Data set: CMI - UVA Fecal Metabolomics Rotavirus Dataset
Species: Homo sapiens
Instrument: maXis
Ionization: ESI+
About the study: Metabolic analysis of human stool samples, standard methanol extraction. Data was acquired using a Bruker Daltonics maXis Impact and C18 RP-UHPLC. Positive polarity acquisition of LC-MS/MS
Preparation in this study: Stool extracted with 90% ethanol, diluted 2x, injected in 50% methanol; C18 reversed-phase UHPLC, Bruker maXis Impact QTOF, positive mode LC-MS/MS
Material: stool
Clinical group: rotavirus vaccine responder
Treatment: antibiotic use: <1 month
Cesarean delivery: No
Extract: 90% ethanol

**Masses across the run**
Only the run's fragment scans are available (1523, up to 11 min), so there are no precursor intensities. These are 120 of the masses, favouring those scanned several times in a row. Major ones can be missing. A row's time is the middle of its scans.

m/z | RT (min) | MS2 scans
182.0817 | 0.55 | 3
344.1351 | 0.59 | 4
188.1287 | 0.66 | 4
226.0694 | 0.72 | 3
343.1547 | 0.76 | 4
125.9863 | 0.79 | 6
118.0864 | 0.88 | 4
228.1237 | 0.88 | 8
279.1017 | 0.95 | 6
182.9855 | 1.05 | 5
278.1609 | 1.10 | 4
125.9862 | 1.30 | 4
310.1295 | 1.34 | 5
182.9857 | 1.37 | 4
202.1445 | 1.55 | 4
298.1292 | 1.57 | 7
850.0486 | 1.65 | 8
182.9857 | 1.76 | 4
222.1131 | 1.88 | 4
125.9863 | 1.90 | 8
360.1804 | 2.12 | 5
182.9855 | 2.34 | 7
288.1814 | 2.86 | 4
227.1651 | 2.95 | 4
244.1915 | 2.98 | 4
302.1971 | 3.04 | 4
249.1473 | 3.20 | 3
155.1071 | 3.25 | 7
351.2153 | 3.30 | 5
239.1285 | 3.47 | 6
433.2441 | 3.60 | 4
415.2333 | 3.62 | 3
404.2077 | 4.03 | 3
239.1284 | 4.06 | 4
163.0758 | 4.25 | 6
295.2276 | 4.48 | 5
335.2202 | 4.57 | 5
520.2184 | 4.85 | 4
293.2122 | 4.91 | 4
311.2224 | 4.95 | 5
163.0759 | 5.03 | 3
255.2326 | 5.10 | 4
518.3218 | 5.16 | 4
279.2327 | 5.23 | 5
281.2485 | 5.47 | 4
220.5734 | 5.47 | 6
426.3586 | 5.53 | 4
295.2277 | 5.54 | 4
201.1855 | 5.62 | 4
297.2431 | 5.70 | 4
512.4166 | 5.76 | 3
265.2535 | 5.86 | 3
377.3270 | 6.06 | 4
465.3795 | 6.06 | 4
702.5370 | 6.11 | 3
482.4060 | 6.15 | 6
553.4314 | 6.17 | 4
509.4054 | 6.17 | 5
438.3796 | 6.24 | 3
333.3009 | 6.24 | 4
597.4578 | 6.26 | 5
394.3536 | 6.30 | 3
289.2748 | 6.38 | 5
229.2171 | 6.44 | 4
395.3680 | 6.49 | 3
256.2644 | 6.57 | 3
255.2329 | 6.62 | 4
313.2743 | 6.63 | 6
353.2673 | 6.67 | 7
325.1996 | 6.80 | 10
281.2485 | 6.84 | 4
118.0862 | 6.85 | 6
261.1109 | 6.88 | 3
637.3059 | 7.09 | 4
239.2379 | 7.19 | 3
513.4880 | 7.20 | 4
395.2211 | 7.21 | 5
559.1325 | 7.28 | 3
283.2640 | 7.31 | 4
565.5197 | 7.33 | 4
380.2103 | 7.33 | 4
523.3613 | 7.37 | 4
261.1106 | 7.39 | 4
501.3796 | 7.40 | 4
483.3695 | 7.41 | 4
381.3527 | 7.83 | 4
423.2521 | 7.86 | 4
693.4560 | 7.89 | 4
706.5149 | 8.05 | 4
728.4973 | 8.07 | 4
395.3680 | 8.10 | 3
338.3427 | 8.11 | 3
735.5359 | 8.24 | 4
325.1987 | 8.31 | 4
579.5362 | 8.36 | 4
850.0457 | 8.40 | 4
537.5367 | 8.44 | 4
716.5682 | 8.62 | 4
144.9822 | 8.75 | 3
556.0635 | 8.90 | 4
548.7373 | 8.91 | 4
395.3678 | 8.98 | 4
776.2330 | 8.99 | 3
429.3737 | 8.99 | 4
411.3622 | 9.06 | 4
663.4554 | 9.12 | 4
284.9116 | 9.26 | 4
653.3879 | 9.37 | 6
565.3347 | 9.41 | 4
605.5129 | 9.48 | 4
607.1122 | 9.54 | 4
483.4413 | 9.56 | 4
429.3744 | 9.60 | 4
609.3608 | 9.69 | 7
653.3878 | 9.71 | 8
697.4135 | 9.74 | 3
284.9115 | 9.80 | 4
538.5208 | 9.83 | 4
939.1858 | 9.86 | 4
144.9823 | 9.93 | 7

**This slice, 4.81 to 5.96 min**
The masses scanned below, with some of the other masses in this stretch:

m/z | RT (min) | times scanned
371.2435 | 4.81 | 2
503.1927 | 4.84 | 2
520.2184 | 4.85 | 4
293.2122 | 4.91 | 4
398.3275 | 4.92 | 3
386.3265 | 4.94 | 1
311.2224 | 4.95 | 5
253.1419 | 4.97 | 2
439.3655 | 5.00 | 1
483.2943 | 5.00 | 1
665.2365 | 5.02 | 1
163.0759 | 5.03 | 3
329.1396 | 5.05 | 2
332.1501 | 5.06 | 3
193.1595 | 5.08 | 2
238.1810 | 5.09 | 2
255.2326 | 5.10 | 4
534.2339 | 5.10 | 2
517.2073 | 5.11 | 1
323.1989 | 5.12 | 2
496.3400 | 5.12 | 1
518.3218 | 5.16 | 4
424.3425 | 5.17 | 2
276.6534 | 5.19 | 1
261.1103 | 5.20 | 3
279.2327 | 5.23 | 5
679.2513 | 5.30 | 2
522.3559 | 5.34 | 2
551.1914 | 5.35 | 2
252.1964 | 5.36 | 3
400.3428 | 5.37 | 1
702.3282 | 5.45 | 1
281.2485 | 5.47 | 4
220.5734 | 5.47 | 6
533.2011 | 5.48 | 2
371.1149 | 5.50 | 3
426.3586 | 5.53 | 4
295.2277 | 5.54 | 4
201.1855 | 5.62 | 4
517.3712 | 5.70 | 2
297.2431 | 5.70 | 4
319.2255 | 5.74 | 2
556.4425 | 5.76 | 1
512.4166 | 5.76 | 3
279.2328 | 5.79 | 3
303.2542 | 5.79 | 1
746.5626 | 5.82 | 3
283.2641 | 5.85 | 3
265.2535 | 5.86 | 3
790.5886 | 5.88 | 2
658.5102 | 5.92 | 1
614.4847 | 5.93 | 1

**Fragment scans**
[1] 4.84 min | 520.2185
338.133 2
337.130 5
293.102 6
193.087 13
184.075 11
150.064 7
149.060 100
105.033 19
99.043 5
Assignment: C26H34NO10+; most likely C26H30O10 as [M+NH4]+. No structure assigned. Class: Benzene and substituted derivatives.
Possible structures for C26H30O10 [M+NH4]+ (probability):
- 23% O=C(CCC(=O)OCCOCCOC(=O)c1ccccc1)OCCOCCOC(=O)c1ccccc1 (in silico)
- 77% none of these
Peak assignments:
- 337.130: C17H21O7+ (C9H13NO3 lost)
- 293.102: C15H17O6+
- 184.075: C12H10NO+
- 149.060: C9H9O2+
- 105.033: C7H5O+
- 99.043: C5H7O2+

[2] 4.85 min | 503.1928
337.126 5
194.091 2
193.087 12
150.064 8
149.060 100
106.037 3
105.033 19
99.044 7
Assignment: Elutes with scan 1, and the two masses fit one molecule, C26H30O10, as [M+NH4]+ there and [M+H]+ here. The ion is then C26H31O10+.
Possible structures for C26H30O10 [M+H]+ (probability):
- 22% O=C(CCC(=O)OCCOCCOC(=O)c1ccccc1)OCCOCCOC(=O)c1ccccc1 (in silico)
- 78% none of these
Peak assignments:
- 193.087: C11H13O3+
- 149.060: C9H9O2+
- 105.033: C7H5O+
- 99.044: C5H7O2+

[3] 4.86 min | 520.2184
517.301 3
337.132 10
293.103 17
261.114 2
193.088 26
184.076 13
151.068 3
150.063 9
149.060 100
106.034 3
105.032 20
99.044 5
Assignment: Ion formula C26H34NO10+; adduct and structure open. Class: Benzene and substituted derivatives.
Peak assignments:
- 337.132: C20H19NO4+•
- 293.103: C15H17O6+
- 193.088: C14H11N+•
- 184.076: C12H10NO+
- 149.060: C9H9O2+
- 99.044: C5H7O2+

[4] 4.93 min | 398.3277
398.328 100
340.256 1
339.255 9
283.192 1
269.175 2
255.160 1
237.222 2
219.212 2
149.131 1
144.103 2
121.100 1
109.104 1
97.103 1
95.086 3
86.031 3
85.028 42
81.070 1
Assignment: Level 3: CAR 16:1 | C23H43NO4 | [M+H]+. Double-bond position and branching are not determined.
Peak assignments:
- 398.328: precursor
- 237.222: C16H29O+ (C7H15NO3 lost)
- 95.086: C7H11+
- 85.028: C4H5O2+

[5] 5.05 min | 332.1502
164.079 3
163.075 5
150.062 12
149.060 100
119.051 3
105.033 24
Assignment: Best structure, with high confidence: Diethylene glycol dibenzoate, O=C(OCCOCCOC(=O)c1ccccc1)c1ccccc1 (C18H18O5, [M+NH4]+). Class: Benzene and substituted derivatives.
Possible structures for C18H18O5 [M+NH4]+ (probability):
- 94% Diethylene glycol dibenzoate, O=C(OCCOCCOC(=O)c1ccccc1)c1ccccc1
- 6% none of these
Peak assignments:
- 163.075: C10H11O2+ (C8H11NO3 lost)
- 149.060: C9H9O2+ (C9H13NO3 lost)
- 105.033: C7H5O+ benzoyl

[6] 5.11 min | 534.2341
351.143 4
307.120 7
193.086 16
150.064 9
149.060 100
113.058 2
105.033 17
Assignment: C27H36NO10+; most likely C27H32O10 as [M+NH4]+. No structure assigned. Class: Benzene and substituted derivatives.
Possible structures for C27H32O10 [M+NH4]+ (probability):
- 20% O=C(CCCC(=O)OCCOCCOC(=O)c1ccccc1)OCCOCCOC(=O)c1ccccc1 (in silico)
- 80% none of these
Peak assignments:
- 351.143: C18H23O7+ (C9H13NO3 lost)
- 193.086: C11H13O3+
- 149.060: C9H9O2+
- 105.033: C7H5O+

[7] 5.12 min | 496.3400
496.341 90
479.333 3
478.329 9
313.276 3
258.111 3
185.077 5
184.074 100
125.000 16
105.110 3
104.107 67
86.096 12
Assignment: Level 3: LPC 16:0 | C24H50NO7P | [M+H]+. The spectrum gives chain length, not branching or attachment site.
Peak assignments:
- 496.341: precursor
- 478.329: C24H49NO6P+ (H2O lost)
- 184.074: C5H15NO4P+
- 125.000: C2H6O4P+
- 104.107: C5H14NO+
- 86.096: C5H12N+

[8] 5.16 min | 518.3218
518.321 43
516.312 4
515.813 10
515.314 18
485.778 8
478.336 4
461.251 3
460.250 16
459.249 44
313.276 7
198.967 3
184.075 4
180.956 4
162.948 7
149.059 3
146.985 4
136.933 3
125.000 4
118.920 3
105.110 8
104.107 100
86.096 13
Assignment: Elutes with scan 7, and the two masses fit one molecule, C24H50NO7P, as [M+H]+ there and [M+Na]+ here. Tentative: LPC 16:0 (C24H50NO7P, [M+Na]+). Branching and the place of the chain on the backbone are not determined. (lysophosphatidylcholine).
Peak assignments:
- 518.321: precursor
- 459.249: C21H41NaO7P+ (C3H9N lost)
- 146.985: C4H4O4P+
- 104.107: C5H14NO+
- 86.096: C5H12N+

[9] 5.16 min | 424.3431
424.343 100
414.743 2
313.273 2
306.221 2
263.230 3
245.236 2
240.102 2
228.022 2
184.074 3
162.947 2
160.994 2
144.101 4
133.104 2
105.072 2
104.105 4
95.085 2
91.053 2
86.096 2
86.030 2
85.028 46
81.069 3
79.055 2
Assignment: Ion formula C25H46NO4+; adduct and structure open.
Peak assignments:
- 424.343: precursor
- 313.273: C19H37O3+ (C6H9NO lost)
- 144.101: C7H14NO2+
- 95.085: C7H11+
- 86.096: C5H12N+
- 85.028: C4H5O2+

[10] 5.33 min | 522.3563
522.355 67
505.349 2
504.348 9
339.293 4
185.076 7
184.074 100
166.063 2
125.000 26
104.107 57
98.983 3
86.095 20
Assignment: Level 3: LPC 18:1 | C26H52NO7P | [M+H]+.
Peak assignments:
- 522.355: precursor
- 184.074: C5H15NO4P+
- 125.000: C2H6O4P+
- 104.107: C5H14NO+

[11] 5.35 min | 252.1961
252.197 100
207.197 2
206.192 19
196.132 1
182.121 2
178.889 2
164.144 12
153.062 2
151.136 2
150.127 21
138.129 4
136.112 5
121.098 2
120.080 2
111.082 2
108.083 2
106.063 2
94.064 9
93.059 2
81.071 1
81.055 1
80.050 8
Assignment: Ion formula C15H26NO2+; adduct and structure open.
Peak assignments:
- 252.197: precursor
- 164.144: C11H18N+ (C4H8O2 lost)
- 150.127: C10H16N+ (C5H10O2 lost)
- 138.129: C9H16N+ (C6H10O2 lost)
- 136.112: C9H14N+ (C6H12O2 lost)
- 120.080: C8H10N+ (C7H16O2 lost)
- 94.064: C6H8N+ (C9H18O2 lost)
- 81.071: C6H9+ (C9H17NO2 lost)
- 80.050: C5H6N+ (C10H20O2 lost)

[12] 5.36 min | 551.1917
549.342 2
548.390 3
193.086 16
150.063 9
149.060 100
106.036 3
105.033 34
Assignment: Ion formula C30H31O10+; adduct and structure open. Class: Benzene and substituted derivatives.
Peak assignments:
- 193.086: C11H13O3+
- 149.060: C9H9O2+
- 105.033: C7H5O+

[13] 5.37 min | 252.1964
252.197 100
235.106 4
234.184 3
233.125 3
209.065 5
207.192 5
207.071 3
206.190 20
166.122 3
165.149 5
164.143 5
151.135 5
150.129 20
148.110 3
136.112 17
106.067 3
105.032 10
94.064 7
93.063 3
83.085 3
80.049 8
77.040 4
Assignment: Ion formula C15H26NO2+; adduct and structure open.
Peak assignments:
- 252.197: precursor
- 206.190: C14H24N+ (CH2O2 lost)
- 164.143: C11H18N+ (C4H8O2 lost)
- 150.129: C10H16N+ (C5H10O2 lost)
- 136.112: C9H14N+ (C6H12O2 lost)
- 94.064: C6H8N+ (C9H18O2 lost)
- 83.085: C6H11+ (C9H15NO2 lost)
- 80.049: C5H6N+ (C10H20O2 lost)

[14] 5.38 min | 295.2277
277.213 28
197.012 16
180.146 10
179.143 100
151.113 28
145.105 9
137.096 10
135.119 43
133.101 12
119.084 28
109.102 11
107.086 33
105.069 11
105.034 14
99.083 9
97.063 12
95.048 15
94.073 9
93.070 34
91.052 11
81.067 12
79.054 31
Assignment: C18H31O3+; most likely C18H30O3 as [M+H]+. No structure assigned.
Peak assignments:
- 179.143: C12H19O+ (C6H12O2 lost)
- 137.096: C9H13O+ (C9H18O2 lost)
- 133.101: C10H13+ (C8H18O3 lost)
- 109.102: C8H13+ (C10H18O3 lost)
- 107.086: C8H11+ (C10H20O3 lost)
- 105.069: C8H9+ (C10H22O3 lost)
- 105.034: C7H5O+
- 95.048: C6H7O+
- 93.070: C7H9+
- 79.054: C6H7+

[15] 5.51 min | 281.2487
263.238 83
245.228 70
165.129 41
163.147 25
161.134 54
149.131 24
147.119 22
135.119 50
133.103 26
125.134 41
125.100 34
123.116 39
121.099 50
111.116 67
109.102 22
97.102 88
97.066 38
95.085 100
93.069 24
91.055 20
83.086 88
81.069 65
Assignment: Ion formula C18H33O2+; adduct and structure open. Class: Fatty Acyls.
Peak assignments:
- 263.238: C18H31O+ (H2O lost)
- 245.228: C18H29+ (2 H2O lost)
- 163.147: C12H19+ (C6H14O2 lost)
- 123.116: C9H15+ (C9H18O2 lost)
- 111.116: C8H15+ (C10H18O2 lost)
- 109.102: C8H13+ (C10H20O2 lost)
- 97.102: C7H13+ (C11H20O2 lost)
- 97.066: C6H9O+ (C12H24O lost)
- 95.085: C7H11+ (C11H22O2 lost)
- 91.055: C7H7+
- 83.086: C6H11+ (C12H22O2 lost)
- 81.069: C6H9+

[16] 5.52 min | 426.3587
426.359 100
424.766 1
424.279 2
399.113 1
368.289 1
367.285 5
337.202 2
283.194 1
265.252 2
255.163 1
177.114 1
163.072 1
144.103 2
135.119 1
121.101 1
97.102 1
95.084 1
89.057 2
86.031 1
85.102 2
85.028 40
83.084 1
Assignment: Level 3: CAR 18:1 | C25H47NO4 | [M+H]+.
Peak assignments:
- 426.359: precursor
- 367.285: C22H39O4+ (C3H9N lost)
- 265.252: C18H33O+ (C7H15NO3 lost)
- 85.102: C6H13+
- 85.028: C4H5O2+

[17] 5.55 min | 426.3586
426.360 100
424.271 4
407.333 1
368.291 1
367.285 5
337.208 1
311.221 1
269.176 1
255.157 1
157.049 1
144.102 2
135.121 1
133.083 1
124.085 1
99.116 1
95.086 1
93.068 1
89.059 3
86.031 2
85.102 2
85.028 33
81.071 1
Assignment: acylcarnitine; CAR 18:1; C25H47NO4; [M+H]+.
Peak assignments:
- 426.360: precursor
- 367.285: C22H39O4+ (C3H9N lost)
- 144.102: C7H14NO2+
- 85.102: C6H13+
- 85.028: C4H5O2+

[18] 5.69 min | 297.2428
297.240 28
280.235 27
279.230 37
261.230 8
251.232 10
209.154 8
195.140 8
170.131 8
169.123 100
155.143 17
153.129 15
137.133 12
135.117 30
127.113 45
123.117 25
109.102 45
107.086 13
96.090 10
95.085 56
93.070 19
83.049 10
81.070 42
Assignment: Ion formula C18H33O3+; adduct and structure open.
Peak assignments:
- 297.240: precursor
- 209.154: C13H21O2+ (C5H12O lost)
- 169.123: C10H17O2+ (C8H16O lost)
- 155.143: C10H19O+ (C8H14O2 lost)
- 137.133: C10H17+ (C8H16O3 lost)
- 135.117: C10H15+ (C8H18O3 lost)
- 127.113: C8H15O+ (C10H18O2 lost)
- 123.117: C9H15+ (C9H18O3 lost)
- 109.102: C8H13+ (C10H20O3 lost)
- 107.086: C8H11+ (C10H22O3 lost)
- 95.085: C7H11+
- 93.070: C7H9+
- 83.049: C5H7O+
- 81.070: C6H9+

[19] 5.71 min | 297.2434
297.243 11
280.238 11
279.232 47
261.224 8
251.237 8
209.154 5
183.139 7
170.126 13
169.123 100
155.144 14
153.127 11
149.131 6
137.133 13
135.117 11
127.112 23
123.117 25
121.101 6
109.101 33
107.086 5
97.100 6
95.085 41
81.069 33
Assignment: Ion formula C18H33O3+; adduct and structure open.
Peak assignments:
- 297.243: precursor
- 279.232: C18H31O2+ (H2O lost)
- 251.237: C17H31O+ (CH2O2 lost)
- 209.154: C13H21O2+ (C5H12O lost)
- 169.123: C10H17O2+ (C8H16O lost)
- 155.144: C10H19O+ (C8H14O2 lost)
- 153.127: C10H17O+ (C8H16O2 lost)
- 137.133: C10H17+ (C8H16O3 lost)
- 135.117: C10H15+ (C8H18O3 lost)
- 127.112: C8H15O+ (C10H18O2 lost)
- 123.117: C9H15+ (C9H18O3 lost)
- 121.101: C9H13+ (C9H20O3 lost)
- 109.101: C8H13+ (C10H20O3 lost)
- 107.086: C8H11+ (C10H22O3 lost)
- 95.085: C7H11+
- 81.069: C6H9+

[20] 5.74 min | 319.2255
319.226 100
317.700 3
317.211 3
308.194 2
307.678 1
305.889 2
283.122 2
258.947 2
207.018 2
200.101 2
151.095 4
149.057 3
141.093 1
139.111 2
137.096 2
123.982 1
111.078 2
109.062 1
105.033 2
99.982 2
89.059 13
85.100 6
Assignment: Tentatively the lipid FA 18:2;O (C18H32O3, [M+Na]+).
Peak assignments:
- 319.226: precursor
- 149.057: C7H10NaO2+ (C11H22O lost)
- 139.111: C9H15O+ (C9H17NaO2 lost)
- 137.096: C9H13O+ (C9H19NaO2 lost)
- 111.078: C5H12NaO+
- 109.062: C5H10NaO+
- 105.033: C7H5O+
- 85.100: C6H13+

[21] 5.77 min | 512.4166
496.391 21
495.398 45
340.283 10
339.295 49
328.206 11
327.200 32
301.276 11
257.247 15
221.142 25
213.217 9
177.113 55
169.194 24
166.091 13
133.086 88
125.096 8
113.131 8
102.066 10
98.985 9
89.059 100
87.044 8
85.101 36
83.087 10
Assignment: Ion formula C26H58NO8+; adduct and structure open. Class: Organooxygen compounds.
Peak assignments:
- 327.200: C14H31O8+ (C12H27N lost)
- 257.247: C16H33O2+
- 221.142: C13H19NO2+•
- 177.113: C8H17O4+
- 133.086: C6H13O3+
- 125.096: C8H13O+
- 89.059: C4H9O2+
- 87.044: C4H7O2+
- 85.101: C6H13+
- 83.087: C6H11+

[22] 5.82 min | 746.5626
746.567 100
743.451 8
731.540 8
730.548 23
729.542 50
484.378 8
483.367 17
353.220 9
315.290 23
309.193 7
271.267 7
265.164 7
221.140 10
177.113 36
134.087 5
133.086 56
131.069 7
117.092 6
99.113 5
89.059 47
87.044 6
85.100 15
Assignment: C37H80NO13+; most likely C37H76O13 as [M+NH4]+. No structure assigned. Class: Organooxygen compounds.
Possible structures for C37H76O13 [M+NH4]+ (probability):
- 34% CCCCCCCCCCCCCOCCOCCOCCOCCOCCOCCOCCOCCOCCOCCOCCOCCO
- 6% CC(C)CCCCCCCCCCOCCOCCOCCOCCOCCOCCOCCOCCOCCOCCOCCOCCO
- 60% none of these
Peak assignments:
- 746.567: precursor
- 353.220: C19H31NO5+•
- 315.290: C19H39O3+
- 309.193: C17H27NO4+•
- 265.164: C12H25O6+
- 221.140: C13H19NO2+•
- 177.113: C8H17O4+
- 133.086: C6H13O3+
- 89.059: C4H9O2+
- 87.044: C4H7O2+
- 85.100: C6H13+

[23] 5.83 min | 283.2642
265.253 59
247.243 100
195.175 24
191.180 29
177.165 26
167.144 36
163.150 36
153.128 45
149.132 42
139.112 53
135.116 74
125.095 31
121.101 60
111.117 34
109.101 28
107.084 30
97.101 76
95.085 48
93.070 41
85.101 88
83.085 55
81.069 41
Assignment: Ion formula C18H35O2+; adduct and structure open.
Peak assignments:
- 265.253: C18H33O+ (H2O lost)
- 247.243: C18H31+ (2 H2O lost)
- 153.128: C10H17O+ (C8H18O lost)
- 149.132: C11H17+
- 139.112: C9H15O+ (C9H20O lost)
- 135.116: C10H15+
- 121.101: C9H13+
- 111.117: C8H15+ (C10H20O2 lost)
- 109.101: C8H13+ (C10H22O2 lost)
- 97.101: C7H13+ (C11H22O2 lost)
- 95.085: C7H11+ (C11H24O2 lost)
- 93.070: C7H9+
- 85.101: C6H13+ (C12H22O2 lost)
- 83.085: C6H11+
- 81.069: C6H9+

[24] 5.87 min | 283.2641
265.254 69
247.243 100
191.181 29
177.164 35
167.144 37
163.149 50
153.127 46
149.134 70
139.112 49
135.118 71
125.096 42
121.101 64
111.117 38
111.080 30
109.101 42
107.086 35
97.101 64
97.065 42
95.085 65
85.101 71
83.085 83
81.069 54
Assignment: Ion formula C18H35O2+; adduct and structure open. May be an in-source fragment.
Peak assignments:
- 265.254: C18H33O+ (H2O lost)
- 247.243: C18H31+ (2 H2O lost)
- 167.144: C11H19O+ (C7H16O lost)
- 153.127: C10H17O+ (C8H18O lost)
- 139.112: C9H15O+ (C9H20O lost)
- 135.118: C10H15+
- 125.096: C8H13O+ (C10H22O lost)
- 121.101: C9H13+
- 111.117: C8H15+ (C10H20O2 lost)
- 111.080: C7H11O+ (C11H24O lost)
- 109.101: C8H13+ (C10H22O2 lost)
- 107.086: C8H11+
- 97.101: C7H13+ (C11H22O2 lost)
- 97.065: C6H9O+ (C12H26O lost)
- 95.085: C7H11+ (C11H24O2 lost)
- 85.101: C6H13+ (C12H22O2 lost)
- 83.085: C6H11+
- 81.069: C6H9+

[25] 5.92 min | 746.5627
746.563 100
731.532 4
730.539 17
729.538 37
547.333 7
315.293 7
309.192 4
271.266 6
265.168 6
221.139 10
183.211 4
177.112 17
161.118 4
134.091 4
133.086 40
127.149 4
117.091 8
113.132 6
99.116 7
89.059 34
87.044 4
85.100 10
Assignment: C37H80NO13+; most likely C37H76O13 as [M+NH4]+. No structure assigned. Class: Organooxygen compounds.
Possible structures for C37H76O13 [M+NH4]+ (probability):
- 34% CCCCCCCCCCCCCOCCOCCOCCOCCOCCOCCOCCOCCOCCOCCOCCOCCO
- 6% CC(C)CCCCCCCCCCOCCOCCOCCOCCOCCOCCOCCOCCOCCOCCOCCOCCO
- 60% none of these
Peak assignments:
- 746.563: precursor
- 729.538: C37H77O13+ (NH3 lost)
- 547.333: C24H51O13+ (C13H29N lost)
- 315.293: C22H37N+•
- 309.192: C14H29O7+
- 265.168: C15H23NO3+•
- 221.139: C10H21O5+
- 183.211: C13H27+
- 177.112: C8H17O4+
- 161.118: C8H17O3+
- 133.086: C6H13O3+
- 127.149: C9H19+
- 117.091: C6H13O2+
- 113.132: C8H17+
- 99.116: C7H15+
- 89.059: C4H9O2+
- 87.044: C4H7O2+
- 85.100: C6H13+

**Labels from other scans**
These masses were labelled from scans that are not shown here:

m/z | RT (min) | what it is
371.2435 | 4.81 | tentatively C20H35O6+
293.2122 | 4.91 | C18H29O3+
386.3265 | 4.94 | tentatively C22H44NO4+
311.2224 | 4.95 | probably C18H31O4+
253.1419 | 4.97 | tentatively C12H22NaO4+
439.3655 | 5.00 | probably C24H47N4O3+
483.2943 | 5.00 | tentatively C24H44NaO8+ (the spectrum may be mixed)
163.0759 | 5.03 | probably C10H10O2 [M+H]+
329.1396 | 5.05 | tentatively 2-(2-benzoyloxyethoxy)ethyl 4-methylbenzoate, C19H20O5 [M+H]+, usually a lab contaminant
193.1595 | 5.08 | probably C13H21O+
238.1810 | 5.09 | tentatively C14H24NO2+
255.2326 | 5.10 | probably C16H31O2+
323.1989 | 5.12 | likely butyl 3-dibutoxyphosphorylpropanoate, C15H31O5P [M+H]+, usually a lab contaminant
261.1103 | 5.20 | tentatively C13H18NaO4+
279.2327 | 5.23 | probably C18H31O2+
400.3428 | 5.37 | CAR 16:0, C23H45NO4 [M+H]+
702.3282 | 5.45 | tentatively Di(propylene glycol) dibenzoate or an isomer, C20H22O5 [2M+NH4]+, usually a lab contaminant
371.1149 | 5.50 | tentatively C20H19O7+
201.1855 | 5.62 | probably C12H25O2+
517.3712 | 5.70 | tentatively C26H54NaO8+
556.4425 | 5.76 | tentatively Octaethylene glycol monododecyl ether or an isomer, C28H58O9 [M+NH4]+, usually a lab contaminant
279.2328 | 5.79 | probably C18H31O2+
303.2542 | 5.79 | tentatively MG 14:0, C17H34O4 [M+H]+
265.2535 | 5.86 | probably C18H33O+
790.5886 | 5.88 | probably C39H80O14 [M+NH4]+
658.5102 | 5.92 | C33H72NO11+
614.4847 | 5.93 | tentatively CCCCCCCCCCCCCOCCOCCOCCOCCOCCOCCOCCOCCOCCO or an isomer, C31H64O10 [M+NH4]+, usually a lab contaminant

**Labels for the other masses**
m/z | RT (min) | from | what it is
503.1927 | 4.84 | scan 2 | probably C26H30O10 [M+H]+
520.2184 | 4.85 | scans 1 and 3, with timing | probably [M+NH4]+ of the molecule that gives 503.1927 (C26H30O10)
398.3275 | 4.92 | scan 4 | CAR 16:1, C23H43NO4 [M+H]+
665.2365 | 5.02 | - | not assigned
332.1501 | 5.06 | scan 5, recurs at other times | Diethylene glycol dibenzoate, C18H18O5 [M+NH4]+, usually a lab contaminant (perhaps background, or a peak's tail)
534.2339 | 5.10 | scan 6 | probably C27H32O10 [M+NH4]+
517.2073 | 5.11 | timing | probably [M+H]+ of the molecule that gives 534.2339 (C27H32O10)
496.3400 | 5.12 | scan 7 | LPC 16:0, C24H50NO7P [M+H]+
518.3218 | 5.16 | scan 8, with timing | probably [M+Na]+ of the molecule that gives 496.3400 (LPC 16:0)
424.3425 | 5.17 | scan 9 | C25H46NO4+
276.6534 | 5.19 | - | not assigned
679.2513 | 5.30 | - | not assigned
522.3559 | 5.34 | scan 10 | LPC 18:1, C26H52NO7P [M+H]+
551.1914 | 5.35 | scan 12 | C30H31O10+
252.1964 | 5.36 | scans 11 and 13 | C15H26NO2+
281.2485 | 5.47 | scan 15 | C18H33O2+
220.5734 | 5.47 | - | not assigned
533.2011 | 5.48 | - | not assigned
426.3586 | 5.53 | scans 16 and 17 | CAR 18:1, C25H47NO4 [M+H]+
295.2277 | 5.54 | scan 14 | probably C18H30O3 [M+H]+
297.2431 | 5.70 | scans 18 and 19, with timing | probably [M+H]+ of the molecule that gives 319.2255 (tentatively FA 18:2;O)
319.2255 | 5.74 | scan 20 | tentatively FA 18:2;O, C18H32O3 [M+Na]+
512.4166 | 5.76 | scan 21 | C26H58NO8+
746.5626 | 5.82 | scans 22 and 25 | probably C37H76O13 [M+NH4]+
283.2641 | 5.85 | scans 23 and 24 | C18H35O2+

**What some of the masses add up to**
- At 4.84 min, 2 masses probably come from one molecule, C26H30O10: 503.1927 [M+H]+ and 520.2184 [M+NH4]+.
- At 5.10 min, 2 masses probably come from one molecule, C27H32O10: 534.2339 [M+NH4]+ and 517.2073 [M+H]+.
- At 5.12 min, 2 masses probably come from one molecule, LPC 16:0 (C24H50NO7P): 496.3400 [M+H]+ and 518.3218 [M+Na]+.
- At 5.74 min, 2 masses probably come from one molecule, tentatively FA 18:2;O (C18H32O3): 319.2255 [M+Na]+ and 297.2431 [M+H]+.